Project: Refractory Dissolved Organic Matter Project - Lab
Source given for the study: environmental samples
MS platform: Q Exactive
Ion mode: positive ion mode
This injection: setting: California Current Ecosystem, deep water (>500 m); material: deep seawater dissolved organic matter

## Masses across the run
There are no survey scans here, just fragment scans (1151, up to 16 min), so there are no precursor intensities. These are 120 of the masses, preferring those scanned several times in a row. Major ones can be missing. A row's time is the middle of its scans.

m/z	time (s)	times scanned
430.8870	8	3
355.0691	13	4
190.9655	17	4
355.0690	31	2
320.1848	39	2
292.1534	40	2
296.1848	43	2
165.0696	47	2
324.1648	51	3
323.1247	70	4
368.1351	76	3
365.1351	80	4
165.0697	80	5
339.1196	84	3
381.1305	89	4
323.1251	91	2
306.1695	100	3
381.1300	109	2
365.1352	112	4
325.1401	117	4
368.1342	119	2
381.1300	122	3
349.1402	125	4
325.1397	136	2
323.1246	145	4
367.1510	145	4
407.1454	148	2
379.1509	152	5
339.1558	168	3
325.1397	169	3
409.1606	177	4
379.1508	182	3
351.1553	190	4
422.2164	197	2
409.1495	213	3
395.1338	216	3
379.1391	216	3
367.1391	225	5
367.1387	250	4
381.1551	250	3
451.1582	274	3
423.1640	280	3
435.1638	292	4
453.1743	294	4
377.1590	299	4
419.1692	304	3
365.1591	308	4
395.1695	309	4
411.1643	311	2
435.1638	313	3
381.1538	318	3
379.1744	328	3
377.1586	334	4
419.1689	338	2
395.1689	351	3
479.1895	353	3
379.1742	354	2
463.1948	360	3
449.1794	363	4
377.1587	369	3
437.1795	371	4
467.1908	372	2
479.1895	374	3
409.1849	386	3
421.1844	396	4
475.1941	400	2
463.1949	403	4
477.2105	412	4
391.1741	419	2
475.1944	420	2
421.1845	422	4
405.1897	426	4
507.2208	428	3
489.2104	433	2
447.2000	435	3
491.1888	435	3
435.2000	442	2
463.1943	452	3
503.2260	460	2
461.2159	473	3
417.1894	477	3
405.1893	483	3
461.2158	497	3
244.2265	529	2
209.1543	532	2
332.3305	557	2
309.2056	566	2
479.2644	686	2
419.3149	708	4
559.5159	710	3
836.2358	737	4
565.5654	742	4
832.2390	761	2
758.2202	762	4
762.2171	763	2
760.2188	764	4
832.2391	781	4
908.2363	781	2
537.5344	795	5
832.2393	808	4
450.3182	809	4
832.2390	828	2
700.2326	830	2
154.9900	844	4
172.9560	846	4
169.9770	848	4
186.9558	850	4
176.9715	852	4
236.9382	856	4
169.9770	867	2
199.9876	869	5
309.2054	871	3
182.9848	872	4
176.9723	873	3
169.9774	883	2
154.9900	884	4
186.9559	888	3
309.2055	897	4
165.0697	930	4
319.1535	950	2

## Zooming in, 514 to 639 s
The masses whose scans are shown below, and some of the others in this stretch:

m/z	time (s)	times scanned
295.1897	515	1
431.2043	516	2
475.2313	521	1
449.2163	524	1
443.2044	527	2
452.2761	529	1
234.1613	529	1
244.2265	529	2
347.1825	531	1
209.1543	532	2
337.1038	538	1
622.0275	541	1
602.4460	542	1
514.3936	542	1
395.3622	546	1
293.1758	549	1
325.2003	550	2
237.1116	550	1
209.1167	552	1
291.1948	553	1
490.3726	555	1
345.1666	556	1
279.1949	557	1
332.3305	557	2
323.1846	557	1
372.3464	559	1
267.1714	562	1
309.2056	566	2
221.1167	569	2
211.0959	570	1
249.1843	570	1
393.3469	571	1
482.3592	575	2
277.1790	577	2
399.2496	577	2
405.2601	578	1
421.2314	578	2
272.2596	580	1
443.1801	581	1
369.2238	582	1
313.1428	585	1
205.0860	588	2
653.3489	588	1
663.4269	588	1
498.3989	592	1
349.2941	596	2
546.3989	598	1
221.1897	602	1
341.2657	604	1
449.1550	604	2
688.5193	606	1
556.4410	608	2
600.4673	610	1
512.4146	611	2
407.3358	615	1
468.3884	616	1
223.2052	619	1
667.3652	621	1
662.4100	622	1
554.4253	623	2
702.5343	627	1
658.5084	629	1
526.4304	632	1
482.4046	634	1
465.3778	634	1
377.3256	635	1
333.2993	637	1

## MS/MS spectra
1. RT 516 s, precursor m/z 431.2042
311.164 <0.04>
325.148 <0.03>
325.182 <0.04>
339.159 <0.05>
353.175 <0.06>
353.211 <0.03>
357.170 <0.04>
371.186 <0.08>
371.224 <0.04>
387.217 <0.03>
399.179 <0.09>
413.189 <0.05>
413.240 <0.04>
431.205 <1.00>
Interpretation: Tentative composition C24H31O7+. This scan alone may not settle the call.

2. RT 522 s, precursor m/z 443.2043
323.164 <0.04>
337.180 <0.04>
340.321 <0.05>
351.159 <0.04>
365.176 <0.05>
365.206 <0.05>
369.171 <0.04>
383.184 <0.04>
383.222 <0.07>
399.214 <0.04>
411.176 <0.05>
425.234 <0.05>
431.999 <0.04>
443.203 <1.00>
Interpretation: Tentative composition C25H31O7+. Possibly formed in the source.

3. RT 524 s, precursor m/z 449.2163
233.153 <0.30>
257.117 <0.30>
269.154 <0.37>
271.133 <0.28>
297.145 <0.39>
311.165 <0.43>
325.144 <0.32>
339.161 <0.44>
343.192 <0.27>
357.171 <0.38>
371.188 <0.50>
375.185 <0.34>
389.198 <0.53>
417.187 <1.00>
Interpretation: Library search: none. Formula: undetermined.

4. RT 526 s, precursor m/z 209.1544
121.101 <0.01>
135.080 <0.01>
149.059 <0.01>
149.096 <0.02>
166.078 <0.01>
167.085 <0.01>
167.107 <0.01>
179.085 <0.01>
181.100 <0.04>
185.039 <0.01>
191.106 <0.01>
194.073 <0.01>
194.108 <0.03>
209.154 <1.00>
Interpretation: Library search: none. Formula: undetermined. Mass differences fit C3H6 to 167.107. Small ions: 135.080 C9H11O+, 121.101 C9H13+.

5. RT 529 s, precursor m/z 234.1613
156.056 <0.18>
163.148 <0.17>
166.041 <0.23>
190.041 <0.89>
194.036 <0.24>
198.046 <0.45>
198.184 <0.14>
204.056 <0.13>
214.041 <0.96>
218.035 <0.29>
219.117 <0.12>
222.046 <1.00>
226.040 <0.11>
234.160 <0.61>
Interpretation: Tentative composition C12H25ClNO+. This scan alone may not settle the call.

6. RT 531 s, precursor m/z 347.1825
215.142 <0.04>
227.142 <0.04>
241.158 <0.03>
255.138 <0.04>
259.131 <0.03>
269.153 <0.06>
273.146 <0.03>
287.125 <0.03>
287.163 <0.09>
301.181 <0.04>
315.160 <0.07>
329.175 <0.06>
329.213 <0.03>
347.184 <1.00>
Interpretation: Tentative composition C18H28NaO5+.

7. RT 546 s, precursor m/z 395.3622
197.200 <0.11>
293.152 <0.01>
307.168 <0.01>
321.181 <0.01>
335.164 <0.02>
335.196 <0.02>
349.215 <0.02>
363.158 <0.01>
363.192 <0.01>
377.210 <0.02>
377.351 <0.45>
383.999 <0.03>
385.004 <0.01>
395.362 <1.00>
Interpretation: Tentative composition C24H47N2O2+.
Peak assignments: 197.200 = C12H25N2+; 377.351 = C24H45N2O+ loss of H2O; 395.362 = C24H47N2O2+ (precursor)

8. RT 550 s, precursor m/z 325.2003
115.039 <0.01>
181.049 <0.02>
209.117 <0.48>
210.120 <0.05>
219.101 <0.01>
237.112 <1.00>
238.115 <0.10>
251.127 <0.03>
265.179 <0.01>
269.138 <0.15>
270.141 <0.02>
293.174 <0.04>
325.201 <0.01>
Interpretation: C18H29O5+; most likely C18H28O5 as [M+H]+. No structure assigned.
Peak assignments: 209.117 = C12H17O3+; 237.112 = C13H17O4+ loss of C5H12O; 269.138 = C14H21O5+ loss of C4H8; 325.201 = C18H29O5+ (precursor)

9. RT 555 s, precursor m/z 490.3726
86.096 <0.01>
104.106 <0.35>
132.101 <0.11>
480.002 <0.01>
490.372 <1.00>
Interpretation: [M+H]+ of C26H51NO7; probably LDGCC 16:0, CCCCCCCCCCCCCCCC(=O)OCC(O)COC(OCC[N+](C)(C)C)C(=O)[O-] or a near isomer.
Peak assignments: 104.106 = C5H14NO+; 132.101 = C6H14NO2+; 490.372 = C26H52NO7+ (precursor)

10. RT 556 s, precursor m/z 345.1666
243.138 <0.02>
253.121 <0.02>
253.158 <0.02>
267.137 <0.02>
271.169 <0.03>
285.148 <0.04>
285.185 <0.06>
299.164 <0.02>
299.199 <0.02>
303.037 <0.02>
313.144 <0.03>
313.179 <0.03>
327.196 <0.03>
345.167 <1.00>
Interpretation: C18H26NaO5+; most likely C18H26O5 as [M+Na]+. No structure assigned. This ion alone may not settle the call.
Peak assignments: 243.138 = C16H19O2+; 253.121 = C17H17O2+; 253.158 = C18H21O+; 267.137 = C18H19O2+; 271.169 = C18H23O2+; 285.148 = C18H21O3+; 345.167 = C18H26NaO5+ (precursor)

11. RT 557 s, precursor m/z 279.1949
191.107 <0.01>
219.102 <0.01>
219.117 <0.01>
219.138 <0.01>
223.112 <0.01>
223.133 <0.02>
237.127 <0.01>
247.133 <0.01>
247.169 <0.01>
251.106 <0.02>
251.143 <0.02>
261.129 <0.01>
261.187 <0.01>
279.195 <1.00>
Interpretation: The ion is C17H27O3+. This scan alone may not settle the call.

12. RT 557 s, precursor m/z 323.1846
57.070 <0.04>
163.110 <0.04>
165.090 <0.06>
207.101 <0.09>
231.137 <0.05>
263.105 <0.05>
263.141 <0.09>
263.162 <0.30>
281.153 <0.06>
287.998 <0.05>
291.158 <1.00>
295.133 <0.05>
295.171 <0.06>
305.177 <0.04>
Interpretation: Comes out with scan 10, and together they fit one molecule, C18H26O5, as [M+Na]+ there and [M+H]+ here. The ion is then C18H27O5+.
Peak assignments: 57.070 = C4H9+; 165.090 = C10H13O2+; 207.101 = C12H15O3+; 231.137 = C15H19O2+ loss of C3H8O3; 291.158 = C17H23O4+ loss of CH4O

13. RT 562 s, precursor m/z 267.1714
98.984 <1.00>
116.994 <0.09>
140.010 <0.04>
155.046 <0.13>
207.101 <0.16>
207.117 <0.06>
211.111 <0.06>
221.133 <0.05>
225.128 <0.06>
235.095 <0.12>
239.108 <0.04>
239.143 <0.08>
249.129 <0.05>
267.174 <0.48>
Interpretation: [M+H]+ of C12H27O4P; best candidate, uncertain: Tributyl phosphate, CCCCOP(=O)(OCCCC)OCCCC. Likely class: Organic phosphoric acids and derivatives.
Peak assignments: 98.984 = H4O4P+; 155.046 = C4H12O4P+; 267.174 = C12H28O4P+ (precursor)
Possible structures for C12H27O4P [M+H]+ (probability): Tributyl phosphate, CCCCOP(=O)(OCCCC)OCCCC 0.58; Triisobutyl phosphate, CC(C)COP(=O)(OCC(C)C)OCC(C)C 0.04; none of these 0.38

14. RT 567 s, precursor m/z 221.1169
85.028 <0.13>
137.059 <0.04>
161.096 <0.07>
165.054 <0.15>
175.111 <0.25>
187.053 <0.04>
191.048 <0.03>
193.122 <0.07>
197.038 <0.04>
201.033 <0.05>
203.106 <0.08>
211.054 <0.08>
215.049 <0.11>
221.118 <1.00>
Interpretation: C13H17O3+; most likely C13H16O3 as [M+H]+. No structure assigned.
Peak assignments: 85.028 = C4H5O2+; 137.059 = C8H9O2+ loss of C5H8O; 161.096 = C11H13O+ loss of C2H4O2; 165.054 = C9H9O3+ loss of C4H8; 175.111 = C12H15O+ loss of CH2O2; 193.122 = C12H17O2+ loss of CO; 203.106 = C13H15O2+ loss of H2O; 221.118 = C13H17O3+ (precursor)

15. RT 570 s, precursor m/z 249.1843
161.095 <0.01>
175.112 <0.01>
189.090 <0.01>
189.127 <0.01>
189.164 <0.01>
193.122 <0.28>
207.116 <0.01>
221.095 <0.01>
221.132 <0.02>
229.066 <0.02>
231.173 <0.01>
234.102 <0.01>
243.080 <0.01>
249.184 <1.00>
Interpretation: [M+H]+ of C16H24O2, probably 3',5'-Bis(tert-butyl)-4'-hydroxyacetophenone, CC(=O)c1cc(C(C)(C)C)c(O)c(C(C)(C)C)c1.
Peak assignments: 189.127 = C13H17O+ loss of C3H8O; 193.122 = C12H17O2+ (piece *c1cc(C(C)=O)cc(C(C)(C)C)c1O); 231.173 = C16H23O+ loss of H2O; 249.184 = C16H25O2+ (precursor)
Possible structures for C16H24O2 [M+H]+ (probability): 3',5'-Bis(tert-butyl)-4'-hydroxyacetophenone, CC(=O)c1cc(C(C)(C)C)c(O)c(C(C)(C)C)c1 0.78; 1-(3,5-dibutyl-4-hydroxyphenyl)ethanone, CCCCc1cc(C(C)=O)cc(CCCC)c1O 0.04; none of these 0.18

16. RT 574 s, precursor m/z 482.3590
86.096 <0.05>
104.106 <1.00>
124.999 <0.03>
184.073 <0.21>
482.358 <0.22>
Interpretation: Likely the lipid LPC O-16:0 (C24H52NO6P, [M+H]+).
Peak assignments: 86.096 = C5H12N+; 104.106 = C5H14NO+; 184.073 = C5H15NO4P+; 482.358 = C24H53NO6P+ (precursor)

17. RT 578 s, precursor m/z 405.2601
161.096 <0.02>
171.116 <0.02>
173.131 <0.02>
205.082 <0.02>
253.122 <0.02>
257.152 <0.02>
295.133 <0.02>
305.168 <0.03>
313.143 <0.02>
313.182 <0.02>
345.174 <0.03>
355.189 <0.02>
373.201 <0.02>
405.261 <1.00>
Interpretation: Tentative composition C22H38NaO5+. This scan alone may not settle the call.

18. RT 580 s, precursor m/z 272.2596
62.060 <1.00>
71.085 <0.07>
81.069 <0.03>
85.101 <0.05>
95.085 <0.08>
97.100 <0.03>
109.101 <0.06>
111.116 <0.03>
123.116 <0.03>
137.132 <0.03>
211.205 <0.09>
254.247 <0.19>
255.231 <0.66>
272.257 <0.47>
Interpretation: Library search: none. Formula: undetermined. Small ions: 85.101 C6H13+, 71.085 C5H11+, 62.060 C2H8NO+.

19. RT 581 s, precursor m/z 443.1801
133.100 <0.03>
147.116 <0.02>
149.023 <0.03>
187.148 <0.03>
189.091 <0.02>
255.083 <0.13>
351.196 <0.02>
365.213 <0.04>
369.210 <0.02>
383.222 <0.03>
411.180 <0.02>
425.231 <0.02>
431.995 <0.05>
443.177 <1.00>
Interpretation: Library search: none. Formula: undetermined. Small ions: 147.116 C11H15+, 133.100 C10H13+.

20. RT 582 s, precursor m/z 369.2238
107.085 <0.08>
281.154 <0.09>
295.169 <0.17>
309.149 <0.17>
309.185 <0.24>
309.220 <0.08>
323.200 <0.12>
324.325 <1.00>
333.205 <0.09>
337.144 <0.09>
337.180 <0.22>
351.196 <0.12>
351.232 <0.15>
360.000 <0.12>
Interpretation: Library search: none. Formula: undetermined.

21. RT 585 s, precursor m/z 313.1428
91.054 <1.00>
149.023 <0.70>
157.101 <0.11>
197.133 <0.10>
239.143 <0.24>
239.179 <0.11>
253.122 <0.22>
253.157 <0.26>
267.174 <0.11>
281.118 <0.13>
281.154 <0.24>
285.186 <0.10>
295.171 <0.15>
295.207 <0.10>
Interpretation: Tentatively Benzyl butyl phthalate, CCCCOC(=O)c1ccccc1C(=O)OCc1ccccc1 or a related isomer (C19H20O4, [M+H]+). Likely class: Benzene and substituted derivatives.
Peak assignments: 91.054 = C7H7+; 149.023 = C8H5O3+; 157.101 = C12H13+; 253.122 = C17H17O2+ loss of C2H4O2
Possible structures for C19H20O4 [M+H]+ (probability): Benzyl butyl phthalate, CCCCOC(=O)c1ccccc1C(=O)OCc1ccccc1 0.35; 4-O-benzyl 1-O-butyl benzene-1,4-dicarboxylate, CCCCOC(=O)c1ccc(C(=O)OCc2ccccc2)cc1 0.03; none of these 0.62

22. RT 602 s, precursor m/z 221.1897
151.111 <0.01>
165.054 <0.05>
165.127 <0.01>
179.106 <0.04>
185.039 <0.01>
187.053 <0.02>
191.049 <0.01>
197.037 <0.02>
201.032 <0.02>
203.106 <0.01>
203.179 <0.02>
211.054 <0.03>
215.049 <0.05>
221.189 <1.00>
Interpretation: C15H25O+; most likely C15H24O as [M+H]+. No structure assigned.

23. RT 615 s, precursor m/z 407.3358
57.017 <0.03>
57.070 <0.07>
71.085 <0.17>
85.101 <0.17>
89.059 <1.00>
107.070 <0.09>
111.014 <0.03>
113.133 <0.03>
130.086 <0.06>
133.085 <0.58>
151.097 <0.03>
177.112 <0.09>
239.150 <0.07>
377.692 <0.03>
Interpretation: [M+H]+ of C22H46O6; probably Laureth-5, CCCCCCCCCCCCOCCOCCOCCOCCOCCO or a near isomer. Likely class: Organooxygen compounds.
Peak assignments: 57.070 = C4H9+; 71.085 = C5H11+; 85.101 = C6H13+; 107.070 = C4H11O3+
Possible structures for C22H46O6 [M+H]+ (probability): Laureth-5, CCCCCCCCCCCCOCCOCCOCCOCCOCCO 0.48; CCCCCCCCC(C)CCOCCOCCOCCOCCOCCO 0.04; CCCCCCC(C)CCCCOCCOCCOCCOCCOCCO 0.03; none of these 0.45

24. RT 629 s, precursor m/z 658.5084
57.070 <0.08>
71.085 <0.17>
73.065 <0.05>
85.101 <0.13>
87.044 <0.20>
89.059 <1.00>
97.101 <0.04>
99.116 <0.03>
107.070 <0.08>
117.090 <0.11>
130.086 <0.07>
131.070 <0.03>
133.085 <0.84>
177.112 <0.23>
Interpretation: Tentatively C13-Alcohol-10-ethoxylate, CCCCCCCCCCCCCOCCOCCOCCOCCOCCOCCOCCOCCOCCOCCO or a related isomer (C33H68O11, [M+NH4]+). Likely class: Organooxygen compounds.
Peak assignments: 57.070 = C4H9+; 71.085 = C5H11+; 73.065 = C4H9O+; 85.101 = C6H13+; 87.044 = C4H7O2+; 89.059 = C4H9O2+; 97.101 = C7H13+; 107.070 = C4H11O3+; 117.090 = C6H13O2+; 133.085 = C6H13O3+; 177.112 = C8H17O4+
Possible structures for C33H68O11 [M+NH4]+ (probability): C13-Alcohol-10-ethoxylate, CCCCCCCCCCCCCOCCOCCOCCOCCOCCOCCOCCOCCOCCOCCO 0.41; CC(C)CCCCCCCCCCOCCOCCOCCOCCOCCOCCOCCOCCOCCOCCO 0.05; none of these 0.54

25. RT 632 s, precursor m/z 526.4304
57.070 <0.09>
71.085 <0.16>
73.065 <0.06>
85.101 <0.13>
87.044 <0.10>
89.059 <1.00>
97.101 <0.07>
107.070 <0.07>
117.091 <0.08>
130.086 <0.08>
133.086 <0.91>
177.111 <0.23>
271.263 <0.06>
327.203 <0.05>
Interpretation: Tentatively CCCCCCCCCCCCCOCCOCCOCCOCCOCCOCCOCCO or a related isomer (C27H56O8, [M+NH4]+). Likely class: Organooxygen compounds.
Peak assignments: 57.070 = C4H9+; 71.085 = C5H11+; 73.065 = C4H9O+; 85.101 = C6H13+; 87.044 = C4H7O2+; 97.101 = C7H13+; 107.070 = C4H11O3+; 117.091 = C6H13O2+; 271.263 = C17H35O2+

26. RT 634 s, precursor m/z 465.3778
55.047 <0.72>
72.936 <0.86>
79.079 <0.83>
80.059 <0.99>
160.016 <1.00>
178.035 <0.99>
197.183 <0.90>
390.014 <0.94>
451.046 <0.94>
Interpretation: The ion is C25H53O7+. This ion alone may not settle the call.

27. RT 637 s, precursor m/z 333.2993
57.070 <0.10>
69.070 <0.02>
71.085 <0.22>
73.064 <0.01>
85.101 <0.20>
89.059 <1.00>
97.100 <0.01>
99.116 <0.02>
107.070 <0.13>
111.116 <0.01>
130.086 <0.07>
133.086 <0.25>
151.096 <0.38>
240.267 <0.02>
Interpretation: Tentatively 2-[2-(2-tridecoxyethoxy)ethoxy]ethanol, CCCCCCCCCCCCCOCCOCCOCCO or a related isomer (C19H40O4, [M+H]+). Likely class: Organooxygen compounds.
Peak assignments: 57.070 = C4H9+; 71.085 = C5H11+; 85.101 = C6H13+; 107.070 = C4H11O3+; 151.096 = C6H15O4+

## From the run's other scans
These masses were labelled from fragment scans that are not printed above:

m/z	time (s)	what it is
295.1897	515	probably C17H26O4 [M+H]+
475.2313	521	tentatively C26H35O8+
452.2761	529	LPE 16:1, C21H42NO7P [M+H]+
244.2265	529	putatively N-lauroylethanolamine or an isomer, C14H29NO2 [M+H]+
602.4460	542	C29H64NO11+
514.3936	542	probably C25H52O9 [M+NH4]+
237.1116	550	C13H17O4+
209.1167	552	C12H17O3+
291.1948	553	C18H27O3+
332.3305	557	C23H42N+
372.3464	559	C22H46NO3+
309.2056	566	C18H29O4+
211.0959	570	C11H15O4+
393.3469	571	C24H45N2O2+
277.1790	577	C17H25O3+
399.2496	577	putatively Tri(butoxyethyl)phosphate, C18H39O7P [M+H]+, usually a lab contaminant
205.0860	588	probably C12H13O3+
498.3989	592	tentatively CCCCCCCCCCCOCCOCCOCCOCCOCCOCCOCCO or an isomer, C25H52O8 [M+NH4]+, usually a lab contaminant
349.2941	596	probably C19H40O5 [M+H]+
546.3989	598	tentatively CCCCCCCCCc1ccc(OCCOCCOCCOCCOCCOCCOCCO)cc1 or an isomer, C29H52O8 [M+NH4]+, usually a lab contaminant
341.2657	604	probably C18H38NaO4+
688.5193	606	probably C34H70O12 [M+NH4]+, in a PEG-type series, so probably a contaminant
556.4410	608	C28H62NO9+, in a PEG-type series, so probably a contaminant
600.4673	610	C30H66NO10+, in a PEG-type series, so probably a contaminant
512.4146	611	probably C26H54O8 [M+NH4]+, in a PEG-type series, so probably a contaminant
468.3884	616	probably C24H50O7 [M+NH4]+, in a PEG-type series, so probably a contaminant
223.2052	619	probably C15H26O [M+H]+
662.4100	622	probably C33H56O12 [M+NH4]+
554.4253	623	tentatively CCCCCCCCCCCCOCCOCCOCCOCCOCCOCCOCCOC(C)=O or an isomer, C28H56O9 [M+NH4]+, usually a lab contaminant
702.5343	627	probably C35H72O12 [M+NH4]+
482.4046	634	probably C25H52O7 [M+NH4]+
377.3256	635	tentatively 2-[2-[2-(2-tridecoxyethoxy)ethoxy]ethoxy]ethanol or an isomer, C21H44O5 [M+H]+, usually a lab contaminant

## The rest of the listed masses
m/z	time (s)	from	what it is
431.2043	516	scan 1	tentatively C24H31O7+
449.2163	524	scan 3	unknown
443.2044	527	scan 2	tentatively C25H31O7+
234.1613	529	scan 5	tentatively C12H25ClNO+
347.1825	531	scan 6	tentatively C18H28NaO5+
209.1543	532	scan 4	unknown
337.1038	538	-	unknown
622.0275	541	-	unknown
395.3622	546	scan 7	tentatively C24H47N2O2+
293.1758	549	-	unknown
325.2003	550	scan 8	probably C18H28O5 [M+H]+
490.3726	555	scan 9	likely LDGCC 16:0 or an isomer, C26H51NO7 [M+H]+
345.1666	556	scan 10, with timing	probably [M+Na]+ of the molecule that gives 323.1846 (C18H26O5)
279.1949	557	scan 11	probably C17H27O3+
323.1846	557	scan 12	probably C18H26O5 [M+H]+
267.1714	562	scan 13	tentatively Tributyl phosphate, C12H27O4P [M+H]+, usually a lab contaminant
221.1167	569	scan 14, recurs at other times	probably C13H16O3 [M+H]+ (perhaps background, or a peak's tail)
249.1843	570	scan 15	likely 3',5'-Bis(tert-butyl)-4'-hydroxyacetophenone, C16H24O2 [M+H]+, usually a lab contaminant
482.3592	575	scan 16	likely LPC O-16:0, C24H52NO6P [M+H]+
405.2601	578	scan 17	tentatively C22H38NaO5+
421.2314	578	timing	probably [M+Na]+ of the molecule that gives 399.2496 (putatively Tri(butoxyethyl)phosphate), usually a lab contaminant
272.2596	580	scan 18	unknown
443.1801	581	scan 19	unknown
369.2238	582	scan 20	unknown
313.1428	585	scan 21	tentatively Benzyl butyl phthalate or an isomer, C19H20O4 [M+H]+, usually a lab contaminant
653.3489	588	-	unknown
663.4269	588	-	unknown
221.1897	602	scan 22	probably C15H24O [M+H]+
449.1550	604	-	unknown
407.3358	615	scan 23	likely Laureth-5 or an isomer, C22H46O6 [M+H]+, usually a lab contaminant
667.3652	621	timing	probably [M+Na]+ of the molecule that gives 662.4100 (C33H56O12)
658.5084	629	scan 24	tentatively C13-Alcohol-10-ethoxylate or an isomer, C33H68O11 [M+NH4]+, usually a lab contaminant
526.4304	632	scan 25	tentatively CCCCCCCCCCCCCOCCOCCOCCOCCOCCOCCOCCO or an isomer, C27H56O8 [M+NH4]+, usually a lab contaminant
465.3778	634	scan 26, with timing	probably [M+H]+ of the molecule that gives 482.4046 (C25H52O7)
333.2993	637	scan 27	tentatively 2-[2-(2-tridecoxyethoxy)ethoxy]ethanol or an isomer, C19H40O4 [M+H]+, usually a lab contaminant

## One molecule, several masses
- At 557 s, 2 masses probably come from one molecule, C18H26O5: 323.1846 [M+H]+ and 345.1666 [M+Na]+.
- At 577 s, 2 masses probably come from one molecule, putatively Tri(butoxyethyl)phosphate (C18H39O7P), usually a lab contaminant: 399.2496 [M+H]+ and 421.2314 [M+Na]+.
- At 622 s, 2 masses probably come from one molecule, C33H56O12: 662.4100 [M+NH4]+ and 667.3652 [M+Na]+.
- At 634 s, 2 masses probably come from one molecule, C25H52O7: 482.4046 [M+NH4]+ and 465.3778 [M+H]+.